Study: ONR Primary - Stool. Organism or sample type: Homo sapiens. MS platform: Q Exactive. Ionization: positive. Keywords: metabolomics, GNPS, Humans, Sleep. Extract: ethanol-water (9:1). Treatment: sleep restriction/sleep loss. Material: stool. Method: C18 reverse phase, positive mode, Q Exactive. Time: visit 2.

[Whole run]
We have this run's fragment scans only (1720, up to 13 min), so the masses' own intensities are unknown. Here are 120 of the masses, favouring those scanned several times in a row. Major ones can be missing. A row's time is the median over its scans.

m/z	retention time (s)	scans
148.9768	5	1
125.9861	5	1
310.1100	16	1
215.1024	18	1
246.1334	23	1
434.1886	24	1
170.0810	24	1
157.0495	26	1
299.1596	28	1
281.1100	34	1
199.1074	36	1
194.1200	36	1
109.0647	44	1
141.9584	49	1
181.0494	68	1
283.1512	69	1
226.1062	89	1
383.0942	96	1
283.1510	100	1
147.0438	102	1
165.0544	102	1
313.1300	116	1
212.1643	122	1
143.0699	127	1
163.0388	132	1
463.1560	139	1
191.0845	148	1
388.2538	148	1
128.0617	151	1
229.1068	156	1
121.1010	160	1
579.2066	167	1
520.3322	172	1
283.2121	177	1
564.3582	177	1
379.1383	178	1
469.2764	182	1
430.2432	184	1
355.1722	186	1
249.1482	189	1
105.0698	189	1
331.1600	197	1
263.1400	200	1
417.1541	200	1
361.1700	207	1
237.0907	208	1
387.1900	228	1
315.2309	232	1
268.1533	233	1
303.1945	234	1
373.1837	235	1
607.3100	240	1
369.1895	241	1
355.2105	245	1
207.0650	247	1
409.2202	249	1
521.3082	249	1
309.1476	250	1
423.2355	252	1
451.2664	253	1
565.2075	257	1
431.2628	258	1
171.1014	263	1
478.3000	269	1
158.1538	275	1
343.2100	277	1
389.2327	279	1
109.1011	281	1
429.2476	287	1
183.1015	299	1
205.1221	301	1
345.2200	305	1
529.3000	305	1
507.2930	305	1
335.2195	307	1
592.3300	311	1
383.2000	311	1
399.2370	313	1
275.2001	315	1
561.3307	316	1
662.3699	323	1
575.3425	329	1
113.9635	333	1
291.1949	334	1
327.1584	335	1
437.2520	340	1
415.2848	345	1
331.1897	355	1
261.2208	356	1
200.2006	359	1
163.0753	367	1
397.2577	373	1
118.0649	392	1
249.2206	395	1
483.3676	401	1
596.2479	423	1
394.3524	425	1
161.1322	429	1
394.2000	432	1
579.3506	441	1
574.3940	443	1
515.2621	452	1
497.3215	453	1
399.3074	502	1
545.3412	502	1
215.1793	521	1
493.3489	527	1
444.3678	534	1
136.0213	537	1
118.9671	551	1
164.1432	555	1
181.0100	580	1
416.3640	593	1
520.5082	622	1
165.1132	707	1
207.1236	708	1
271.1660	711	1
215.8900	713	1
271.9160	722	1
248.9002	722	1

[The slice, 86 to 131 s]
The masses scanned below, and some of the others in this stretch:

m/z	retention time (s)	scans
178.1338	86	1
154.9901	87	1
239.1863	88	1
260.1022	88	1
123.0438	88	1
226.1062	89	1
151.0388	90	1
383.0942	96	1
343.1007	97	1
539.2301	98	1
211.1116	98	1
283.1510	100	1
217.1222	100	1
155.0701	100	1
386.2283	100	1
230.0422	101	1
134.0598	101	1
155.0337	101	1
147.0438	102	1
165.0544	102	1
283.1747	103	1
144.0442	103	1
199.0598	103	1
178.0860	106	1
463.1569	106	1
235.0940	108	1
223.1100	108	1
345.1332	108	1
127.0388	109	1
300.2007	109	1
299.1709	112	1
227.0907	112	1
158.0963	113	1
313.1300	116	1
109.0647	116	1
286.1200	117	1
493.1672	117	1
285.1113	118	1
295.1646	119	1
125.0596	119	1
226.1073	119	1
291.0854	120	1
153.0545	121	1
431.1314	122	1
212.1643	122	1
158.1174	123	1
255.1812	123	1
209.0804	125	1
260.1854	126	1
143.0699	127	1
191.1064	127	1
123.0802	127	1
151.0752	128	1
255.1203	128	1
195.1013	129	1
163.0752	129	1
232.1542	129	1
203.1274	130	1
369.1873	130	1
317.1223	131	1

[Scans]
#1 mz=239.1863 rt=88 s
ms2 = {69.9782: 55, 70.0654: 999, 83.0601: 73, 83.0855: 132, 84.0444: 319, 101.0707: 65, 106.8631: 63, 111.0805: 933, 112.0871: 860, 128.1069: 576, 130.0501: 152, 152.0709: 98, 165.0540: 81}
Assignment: Ion C12H23N4O+, likely [M+H]+ of C12H22N4O; structure open.
Peak formulas, by exact mass:
- 70.0654 C4H8N+
- 83.0601 C4H7N2+
- 83.0855 C6H11+
- 84.0444 C4H6NO+
- 101.0707 C4H9N2O+
- 111.0805 C7H11O+
- 112.0871 C5H10N3+
- 128.1069 C7H14NO+

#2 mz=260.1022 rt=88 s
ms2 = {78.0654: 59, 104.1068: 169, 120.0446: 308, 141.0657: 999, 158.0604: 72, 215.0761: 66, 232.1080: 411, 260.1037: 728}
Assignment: Best ion formula, uncertain: C13H14N3O3+.
Peak formulas, by exact mass:
- 120.0446 C7H6NO+
- 141.0657 C6H9N2O2+
- 158.0604 C10H8NO+
- 232.1080 C12H14N3O2+ (CO lost)
- 260.1037 precursor

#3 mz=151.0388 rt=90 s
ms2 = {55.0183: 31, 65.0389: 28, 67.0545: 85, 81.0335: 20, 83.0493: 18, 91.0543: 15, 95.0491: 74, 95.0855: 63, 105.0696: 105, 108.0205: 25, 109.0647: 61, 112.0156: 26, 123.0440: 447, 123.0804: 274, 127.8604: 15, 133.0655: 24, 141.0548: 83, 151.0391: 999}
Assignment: Ion formula C8H7O3+; adduct and structure open.
Candidates, with the chance of each:
- 2,6-bis(hydroxymethyl)cyclohexa-2,5-diene-1,4-dione, O=C1C=C(CO)C(=O)C(CO)=C1 as [M+H-H2O]+, p=0.07
- 4-methyl-3,6-dioxocyclohexa-1,4-diene-1-carbaldehyde, CC1=CC(=O)C(C=O)=CC1=O as [M+H]+, p=0.04
- 3,5-dihydroxy-4,6-dimethylcyclohexa-3,5-diene-1,2-dione, CC1=C(O)C(=O)C(=O)C(C)=C1O as [M+H-H2O]+, p=0.03
- not listed, p=0.86
Peak formulas, by exact mass:
- 55.0183 C3H3O+ (C5H4O2 lost)
- 65.0389 C5H5+ (C3H2O3 lost)
- 67.0545 C5H7+ (C3O3 lost)
- 81.0335 C5H5O+ (C3H2O2 lost)
- 95.0491 C6H7O+ (C2O2 lost)
- 123.0440 C7H7O2+ (CO lost)
- 151.0391 precursor

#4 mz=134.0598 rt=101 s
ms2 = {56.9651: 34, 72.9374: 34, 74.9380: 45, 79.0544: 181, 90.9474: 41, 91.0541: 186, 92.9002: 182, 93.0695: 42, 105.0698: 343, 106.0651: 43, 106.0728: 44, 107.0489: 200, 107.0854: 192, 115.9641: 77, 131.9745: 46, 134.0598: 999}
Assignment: Ion C8H8NO+, likely [M+H]+ of C8H7NO; structure open.

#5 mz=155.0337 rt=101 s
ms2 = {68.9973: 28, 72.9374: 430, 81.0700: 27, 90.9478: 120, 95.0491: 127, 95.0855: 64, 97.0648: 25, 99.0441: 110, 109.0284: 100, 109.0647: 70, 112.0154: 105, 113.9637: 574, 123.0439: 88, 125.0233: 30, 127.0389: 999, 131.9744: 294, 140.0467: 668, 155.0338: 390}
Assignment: Ion C7H7O4+, likely [M+H]+ of C7H6O4; structure open. Much of the strong signal is not assigned to this ion.

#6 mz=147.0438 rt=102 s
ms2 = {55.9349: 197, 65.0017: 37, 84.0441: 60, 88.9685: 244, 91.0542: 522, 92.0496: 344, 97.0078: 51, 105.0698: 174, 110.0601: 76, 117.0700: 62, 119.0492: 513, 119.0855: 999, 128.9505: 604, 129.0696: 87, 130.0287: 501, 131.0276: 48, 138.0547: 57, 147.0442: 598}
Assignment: Ion formula C9H7O2+; adduct and structure open.

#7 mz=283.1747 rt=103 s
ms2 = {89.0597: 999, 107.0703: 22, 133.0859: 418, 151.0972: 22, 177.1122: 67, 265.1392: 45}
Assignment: [M+H]+ of C12H26O7, probably Hexaethylene glycol, OCCOCCOCCOCCOCCOCCO. Class: Organooxygen compounds.
Candidates for C12H26O7 [M+H]+, with the chance of each:
- Hexaethylene glycol, OCCOCCOCCOCCOCCOCCO, p=0.83
- not listed, p=0.17
Peak formulas, by exact mass:
- 89.0597 C4H9O2+
- 133.0859 C6H13O3+
- 177.1122 C8H17O4+

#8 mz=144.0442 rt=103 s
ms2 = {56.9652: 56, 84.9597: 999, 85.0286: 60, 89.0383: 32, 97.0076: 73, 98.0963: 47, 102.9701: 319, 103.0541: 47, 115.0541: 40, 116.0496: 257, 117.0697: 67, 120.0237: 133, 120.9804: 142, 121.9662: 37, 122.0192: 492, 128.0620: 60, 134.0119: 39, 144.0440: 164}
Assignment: Ion formula C9H6NO+; adduct and structure open. This ion alone may not settle the call.

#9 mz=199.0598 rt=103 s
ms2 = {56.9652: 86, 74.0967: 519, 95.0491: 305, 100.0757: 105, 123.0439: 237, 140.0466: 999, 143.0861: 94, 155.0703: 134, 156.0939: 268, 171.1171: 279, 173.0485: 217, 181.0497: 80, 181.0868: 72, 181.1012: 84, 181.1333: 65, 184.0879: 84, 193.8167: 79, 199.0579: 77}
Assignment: Ion C9H11O5+, likely [M+H]+ of C9H10O5; structure open. Class: Benzene and substituted derivatives.
Candidates for C9H10O5 [M+H]+, with the chance of each:
- Syringic acid, COc1cc(C(=O)O)cc(OC)c1O, p=0.17
- 3-Hydroxy-4,5-dimethoxybenzoic acid, COc1cc(C(=O)O)cc(O)c1OC, p=0.13
- not listed, p=0.70
Peak formulas, by exact mass:
- 95.0491 C6H7O+
- 123.0439 C7H7O2+ (C2H4O3 lost)
- 140.0466 C7H8O3+•
- 155.0703 C8H11O3+ (CO2 lost)
- 181.0497 C9H9O4+ (H2O lost)
- 199.0579 precursor

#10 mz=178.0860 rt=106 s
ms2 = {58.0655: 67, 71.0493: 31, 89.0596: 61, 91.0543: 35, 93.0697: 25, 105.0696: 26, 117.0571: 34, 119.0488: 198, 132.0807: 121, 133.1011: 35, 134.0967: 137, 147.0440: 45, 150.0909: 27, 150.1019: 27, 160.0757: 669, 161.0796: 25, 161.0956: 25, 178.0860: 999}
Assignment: Ion C10H12NO2+, likely [M+H]+ of C10H11NO2; structure open.
Candidates for C10H11NO2 [M+H]+, with the chance of each:
- CN1CC23CC1C=CC2=CC(=O)O3, p=0.06
- 3-(methylaminomethyl)-3H-2-benzofuran-1-one, CNCC1OC(=O)c2ccccc21, p=0.06
- not listed, p=0.88
Peak formulas, by exact mass:
- 58.0655 C3H8N+
- 71.0493 C4H7O+
- 91.0543 C7H7+ (C3H5NO2 lost)
- 119.0488 C8H7O+ (C2H5NO lost)
- 132.0807 C9H10N+ (CH2O2 lost)
- 134.0967 C9H12N+ (CO2 lost)
- 147.0440 C9H7O2+ (CH5N lost)
- 150.0909 C9H12NO+ (CO lost)
- 160.0757 C10H10NO+ (H2O lost)
- 178.0860 precursor

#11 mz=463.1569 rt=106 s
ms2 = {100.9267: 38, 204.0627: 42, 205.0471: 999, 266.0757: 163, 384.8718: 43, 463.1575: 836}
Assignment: Best ion formula, uncertain: C21H28NaO10+.
Peak formulas, by exact mass:
- 205.0471 C9H10NaO4+
- 266.0757 C11H15NaO6+•
- 463.1575 precursor

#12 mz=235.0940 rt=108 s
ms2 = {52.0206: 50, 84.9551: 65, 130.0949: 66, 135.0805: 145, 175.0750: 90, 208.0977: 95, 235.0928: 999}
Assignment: Best ion formula, uncertain: C11H16NaO4+. May be an in-source fragment.

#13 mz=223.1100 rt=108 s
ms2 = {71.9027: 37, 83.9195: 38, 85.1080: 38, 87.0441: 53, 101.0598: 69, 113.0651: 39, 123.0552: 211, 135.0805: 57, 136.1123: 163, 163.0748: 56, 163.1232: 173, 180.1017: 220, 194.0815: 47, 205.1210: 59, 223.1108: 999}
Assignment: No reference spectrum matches. No confident formula. Small ions: 135.0805 C9H11O+, 101.0598 C5H9O2+, 87.0441 C4H7O2+.

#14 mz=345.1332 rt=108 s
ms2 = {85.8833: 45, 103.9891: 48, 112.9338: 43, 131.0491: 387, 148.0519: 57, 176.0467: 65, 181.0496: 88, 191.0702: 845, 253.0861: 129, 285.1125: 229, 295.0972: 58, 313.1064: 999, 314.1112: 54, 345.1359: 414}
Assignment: Best ion formula, uncertain: C19H21O6+.
Peak formulas, by exact mass:
- 131.0491 C9H7O+
- 181.0496 C9H9O4+
- 191.0702 C11H11O3+
- 253.0861 C16H13O3+ (C3H8O3 lost)
- 285.1125 C17H17O4+ (C2H4O2 lost)
- 295.0972 C18H15O4+
- 313.1064 C18H17O5+ (CH4O lost)
- 345.1359 precursor

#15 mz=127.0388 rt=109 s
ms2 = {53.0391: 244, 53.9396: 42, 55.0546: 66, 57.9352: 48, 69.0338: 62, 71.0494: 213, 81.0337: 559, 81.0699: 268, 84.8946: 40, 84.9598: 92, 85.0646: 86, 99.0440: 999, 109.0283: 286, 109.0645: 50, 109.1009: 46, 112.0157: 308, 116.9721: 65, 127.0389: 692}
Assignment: Ion formula C6H7O3+; adduct and structure open.
Peak formulas, by exact mass:
- 53.0391 C4H5+ (C2H2O3 lost)
- 55.0546 C4H7+ (C2O3 lost)
- 69.0338 C4H5O+ (C2H2O2 lost)
- 71.0494 C4H7O+ (C2O2 lost)
- 81.0337 C5H5O+ (CH2O2 lost)
- 99.0440 C5H7O2+ (CO lost)
- 109.0283 C6H5O2+ (H2O lost)
- 112.0157 C5H4O3+•
- 127.0389 precursor

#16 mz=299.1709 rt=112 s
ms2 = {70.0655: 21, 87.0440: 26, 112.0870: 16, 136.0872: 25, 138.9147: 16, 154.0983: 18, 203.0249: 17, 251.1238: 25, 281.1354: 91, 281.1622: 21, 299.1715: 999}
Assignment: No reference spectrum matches. No confident formula. Small ions: 136.0872 C7H10N3+, 112.0870 C5H10N3+, 87.0440 C4H7O2+, 70.0655 C4H8N+. Possible markers: 70.0655 (proline immonium).

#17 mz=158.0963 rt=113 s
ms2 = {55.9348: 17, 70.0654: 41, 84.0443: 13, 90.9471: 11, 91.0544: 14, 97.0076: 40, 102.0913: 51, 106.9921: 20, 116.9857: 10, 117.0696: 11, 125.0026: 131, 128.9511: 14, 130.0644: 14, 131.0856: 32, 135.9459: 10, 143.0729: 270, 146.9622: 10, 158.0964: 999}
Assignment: Ion formula C11H12N+; adduct and structure open. May be an in-source fragment.
Peak formulas, by exact mass:
- 70.0654 C4H8N+ (C7H4 lost)
- 91.0544 C7H7+ (C4H5N lost)
- 117.0696 C9H9+ (C2H3N lost)
- 130.0644 C9H8N+ (C2H4 lost)
- 131.0856 C10H11+ (HCN lost)
- 143.0729 C10H9N+•
- 158.0964 precursor

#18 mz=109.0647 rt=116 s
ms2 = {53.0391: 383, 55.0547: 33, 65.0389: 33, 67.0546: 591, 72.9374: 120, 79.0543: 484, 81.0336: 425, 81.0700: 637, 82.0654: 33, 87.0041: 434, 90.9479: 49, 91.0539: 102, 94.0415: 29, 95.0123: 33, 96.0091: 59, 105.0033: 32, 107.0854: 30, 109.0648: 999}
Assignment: Ion C7H9O+, likely [M+H]+ of C7H8O; structure open.
Candidates for C7H8O [M+H]+, with the chance of each:
- 2-Allylfuran, C=CCc1ccco1, p=0.06
- 3-prop-2-enylfuran, C=CCc1ccoc1, p=0.04
- not listed, p=0.90
Peak formulas, by exact mass:
- 53.0391 C4H5+ (C3H4O lost)
- 55.0547 C4H7+ (C3H2O lost)
- 65.0389 C5H5+ (C2H4O lost)
- 67.0546 C5H7+ (C2H2O lost)
- 79.0543 C6H7+ (CH2O lost)
- 81.0336 C5H5O+ (C2H4 lost)
- 81.0700 C6H9+ (CO lost)
- 91.0539 C7H7+ (H2O lost)
- 109.0648 precursor

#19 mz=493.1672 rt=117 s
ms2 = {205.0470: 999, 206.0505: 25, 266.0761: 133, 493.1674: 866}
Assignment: Ion C22H30NaO11+, likely [M+Na]+ of C22H30O11; structure open.
Candidates for C22H30O11 [M+Na]+, with the chance of each:
- COc1cc(C(O)C(CO)Oc2c(OC)cc(C(O)C(O)CO)cc2OC)cc(OC)c1O (in silico), p=0.18
- not listed, p=0.82
Peak formulas, by exact mass:
- 205.0470 C9H10NaO4+
- 266.0761 C11H15NaO6+•
- 493.1674 precursor

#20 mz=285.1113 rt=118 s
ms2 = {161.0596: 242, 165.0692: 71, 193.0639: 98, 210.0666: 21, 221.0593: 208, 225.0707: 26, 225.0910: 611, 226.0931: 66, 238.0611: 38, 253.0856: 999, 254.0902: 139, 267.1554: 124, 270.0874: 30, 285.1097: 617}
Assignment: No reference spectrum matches. Candidate ion formulas, none certain: C17H17O4+ 0.89. Top candidate: [M+H]+ of C17H16O4. Under C17H17O4+: assigned product ions: 253.0856 C16H13O3+, 225.0910 C15H13O2+, 221.0593 C15H9O2+, 193.0639 C14H9O+, 165.0692 C13H9+, 161.0596 C10H9O2+. Precursor loses CH4O to 253.0856, C2H4O2 to 225.0910.

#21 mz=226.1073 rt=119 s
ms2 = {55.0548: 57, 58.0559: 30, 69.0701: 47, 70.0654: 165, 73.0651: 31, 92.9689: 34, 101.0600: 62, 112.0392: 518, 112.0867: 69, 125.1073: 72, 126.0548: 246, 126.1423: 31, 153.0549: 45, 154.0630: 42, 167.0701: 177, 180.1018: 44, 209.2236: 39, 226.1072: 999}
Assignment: Best ion formula, uncertain: C11H16NO4+.
Peak formulas, by exact mass:
- 55.0548 C4H7+
- 69.0701 C5H9+
- 70.0654 C4H8N+
- 73.0651 C4H9O+
- 101.0600 C5H9O2+
- 112.0392 C5H6NO2+
- 126.0548 C6H8NO2+
- 153.0549 C8H9O3+ (C3H7NO lost)
- 167.0701 C9H11O3+ (C2H5NO lost)
- 180.1018 C10H14NO2+ (CH2O2 lost)
- 226.1072 precursor

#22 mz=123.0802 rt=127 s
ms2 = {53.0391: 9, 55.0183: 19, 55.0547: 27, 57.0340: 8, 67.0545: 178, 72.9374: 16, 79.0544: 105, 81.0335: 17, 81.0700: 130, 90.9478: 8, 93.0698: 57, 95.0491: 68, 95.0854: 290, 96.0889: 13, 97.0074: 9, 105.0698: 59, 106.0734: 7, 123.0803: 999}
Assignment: Ion formula C8H11O+; adduct and structure open.
Peak formulas, by exact mass:
- 55.0183 C3H3O+ (C5H8 lost)
- 55.0547 C4H7+ (C4H4O lost)
- 67.0545 C5H7+ (C3H4O lost)
- 79.0544 C6H7+ (C2H4O lost)
- 81.0335 C5H5O+ (C3H6 lost)
- 81.0700 C6H9+ (C2H2O lost)
- 93.0698 C7H9+ (CH2O lost)
- 95.0491 C6H7O+ (C2H4 lost)
- 95.0854 C7H11+ (CO lost)
- 105.0698 C8H9+ (H2O lost)
- 123.0803 precursor

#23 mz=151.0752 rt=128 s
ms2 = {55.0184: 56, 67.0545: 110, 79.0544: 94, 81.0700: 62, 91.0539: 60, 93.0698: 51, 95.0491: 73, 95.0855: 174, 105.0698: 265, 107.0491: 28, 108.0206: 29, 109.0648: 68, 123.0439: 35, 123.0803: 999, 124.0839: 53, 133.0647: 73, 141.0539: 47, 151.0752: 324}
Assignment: Ion formula C9H11O2+; adduct and structure open. May be an in-source fragment.
Peak formulas, by exact mass:
- 55.0184 C3H3O+ (C6H8O lost)
- 67.0545 C5H7+ (C4H4O2 lost)
- 79.0544 C6H7+ (C3H4O2 lost)
- 81.0700 C6H9+ (C3H2O2 lost)
- 91.0539 C7H7+ (C2H4O2 lost)
- 93.0698 C7H9+ (C2H2O2 lost)
- 95.0491 C6H7O+ (C3H4O lost)
- 95.0855 C7H11+ (C2O2 lost)
- 105.0698 C8H9+ (CH2O2 lost)
- 109.0648 C7H9O+ (C2H2O lost)
- 123.0803 C8H11O+ (CO lost)
- 133.0647 C9H9O+ (H2O lost)
- 151.0752 precursor

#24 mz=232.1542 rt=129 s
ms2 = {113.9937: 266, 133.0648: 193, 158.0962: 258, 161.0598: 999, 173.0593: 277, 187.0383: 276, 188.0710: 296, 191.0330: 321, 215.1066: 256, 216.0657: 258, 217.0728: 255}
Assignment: Best ion formula, uncertain: C11H22NO4+. This scan alone may not settle the call.

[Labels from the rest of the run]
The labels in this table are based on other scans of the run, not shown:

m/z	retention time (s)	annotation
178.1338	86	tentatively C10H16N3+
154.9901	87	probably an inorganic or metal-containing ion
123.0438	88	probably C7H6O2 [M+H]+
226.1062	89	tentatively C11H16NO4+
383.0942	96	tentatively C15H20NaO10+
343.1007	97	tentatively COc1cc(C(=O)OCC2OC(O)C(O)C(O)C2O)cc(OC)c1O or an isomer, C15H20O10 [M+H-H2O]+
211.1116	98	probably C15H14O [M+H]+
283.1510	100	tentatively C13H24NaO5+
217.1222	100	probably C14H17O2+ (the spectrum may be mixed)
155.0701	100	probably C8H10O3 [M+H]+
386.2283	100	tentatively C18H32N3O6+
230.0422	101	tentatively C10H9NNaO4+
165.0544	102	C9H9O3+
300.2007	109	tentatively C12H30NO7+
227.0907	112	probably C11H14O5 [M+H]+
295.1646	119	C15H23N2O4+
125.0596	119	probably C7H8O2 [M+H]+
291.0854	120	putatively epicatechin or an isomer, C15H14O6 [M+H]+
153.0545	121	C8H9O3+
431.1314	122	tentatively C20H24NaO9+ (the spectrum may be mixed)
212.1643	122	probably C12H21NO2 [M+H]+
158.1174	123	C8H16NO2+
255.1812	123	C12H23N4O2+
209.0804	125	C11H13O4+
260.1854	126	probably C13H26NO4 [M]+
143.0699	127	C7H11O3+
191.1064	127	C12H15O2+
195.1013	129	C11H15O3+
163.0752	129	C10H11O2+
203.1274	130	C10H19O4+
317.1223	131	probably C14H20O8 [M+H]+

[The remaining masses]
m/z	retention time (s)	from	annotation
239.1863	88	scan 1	probably C12H22N4O [M+H]+
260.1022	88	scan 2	tentatively C13H14N3O3+
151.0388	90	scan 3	C8H7O3+
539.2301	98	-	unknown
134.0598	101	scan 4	probably C8H7NO [M+H]+
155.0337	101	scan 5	probably C7H6O4 [M+H]+ (the spectrum may be mixed)
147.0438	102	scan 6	probably C9H7O2+
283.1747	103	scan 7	likely Hexaethylene glycol, C12H26O7 [M+H]+, usually a lab contaminant
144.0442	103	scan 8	probably C9H6NO+
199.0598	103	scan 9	probably C9H10O5 [M+H]+
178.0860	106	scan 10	probably C10H11NO2 [M+H]+
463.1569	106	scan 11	tentatively C21H28NaO10+
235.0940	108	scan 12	tentatively C11H16NaO4+
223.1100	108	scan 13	unknown
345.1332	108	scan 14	tentatively C19H21O6+
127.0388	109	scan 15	C6H7O3+
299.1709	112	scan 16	unknown
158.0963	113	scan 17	C11H12N+
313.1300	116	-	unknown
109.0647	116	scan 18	probably C7H8O [M+H]+
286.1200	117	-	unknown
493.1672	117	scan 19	probably C22H30O11 [M+Na]+
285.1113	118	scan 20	unknown
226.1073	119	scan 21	tentatively C11H16NO4+
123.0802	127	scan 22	C8H11O+
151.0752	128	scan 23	C9H11O2+
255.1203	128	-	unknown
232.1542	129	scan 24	tentatively C11H22NO4+
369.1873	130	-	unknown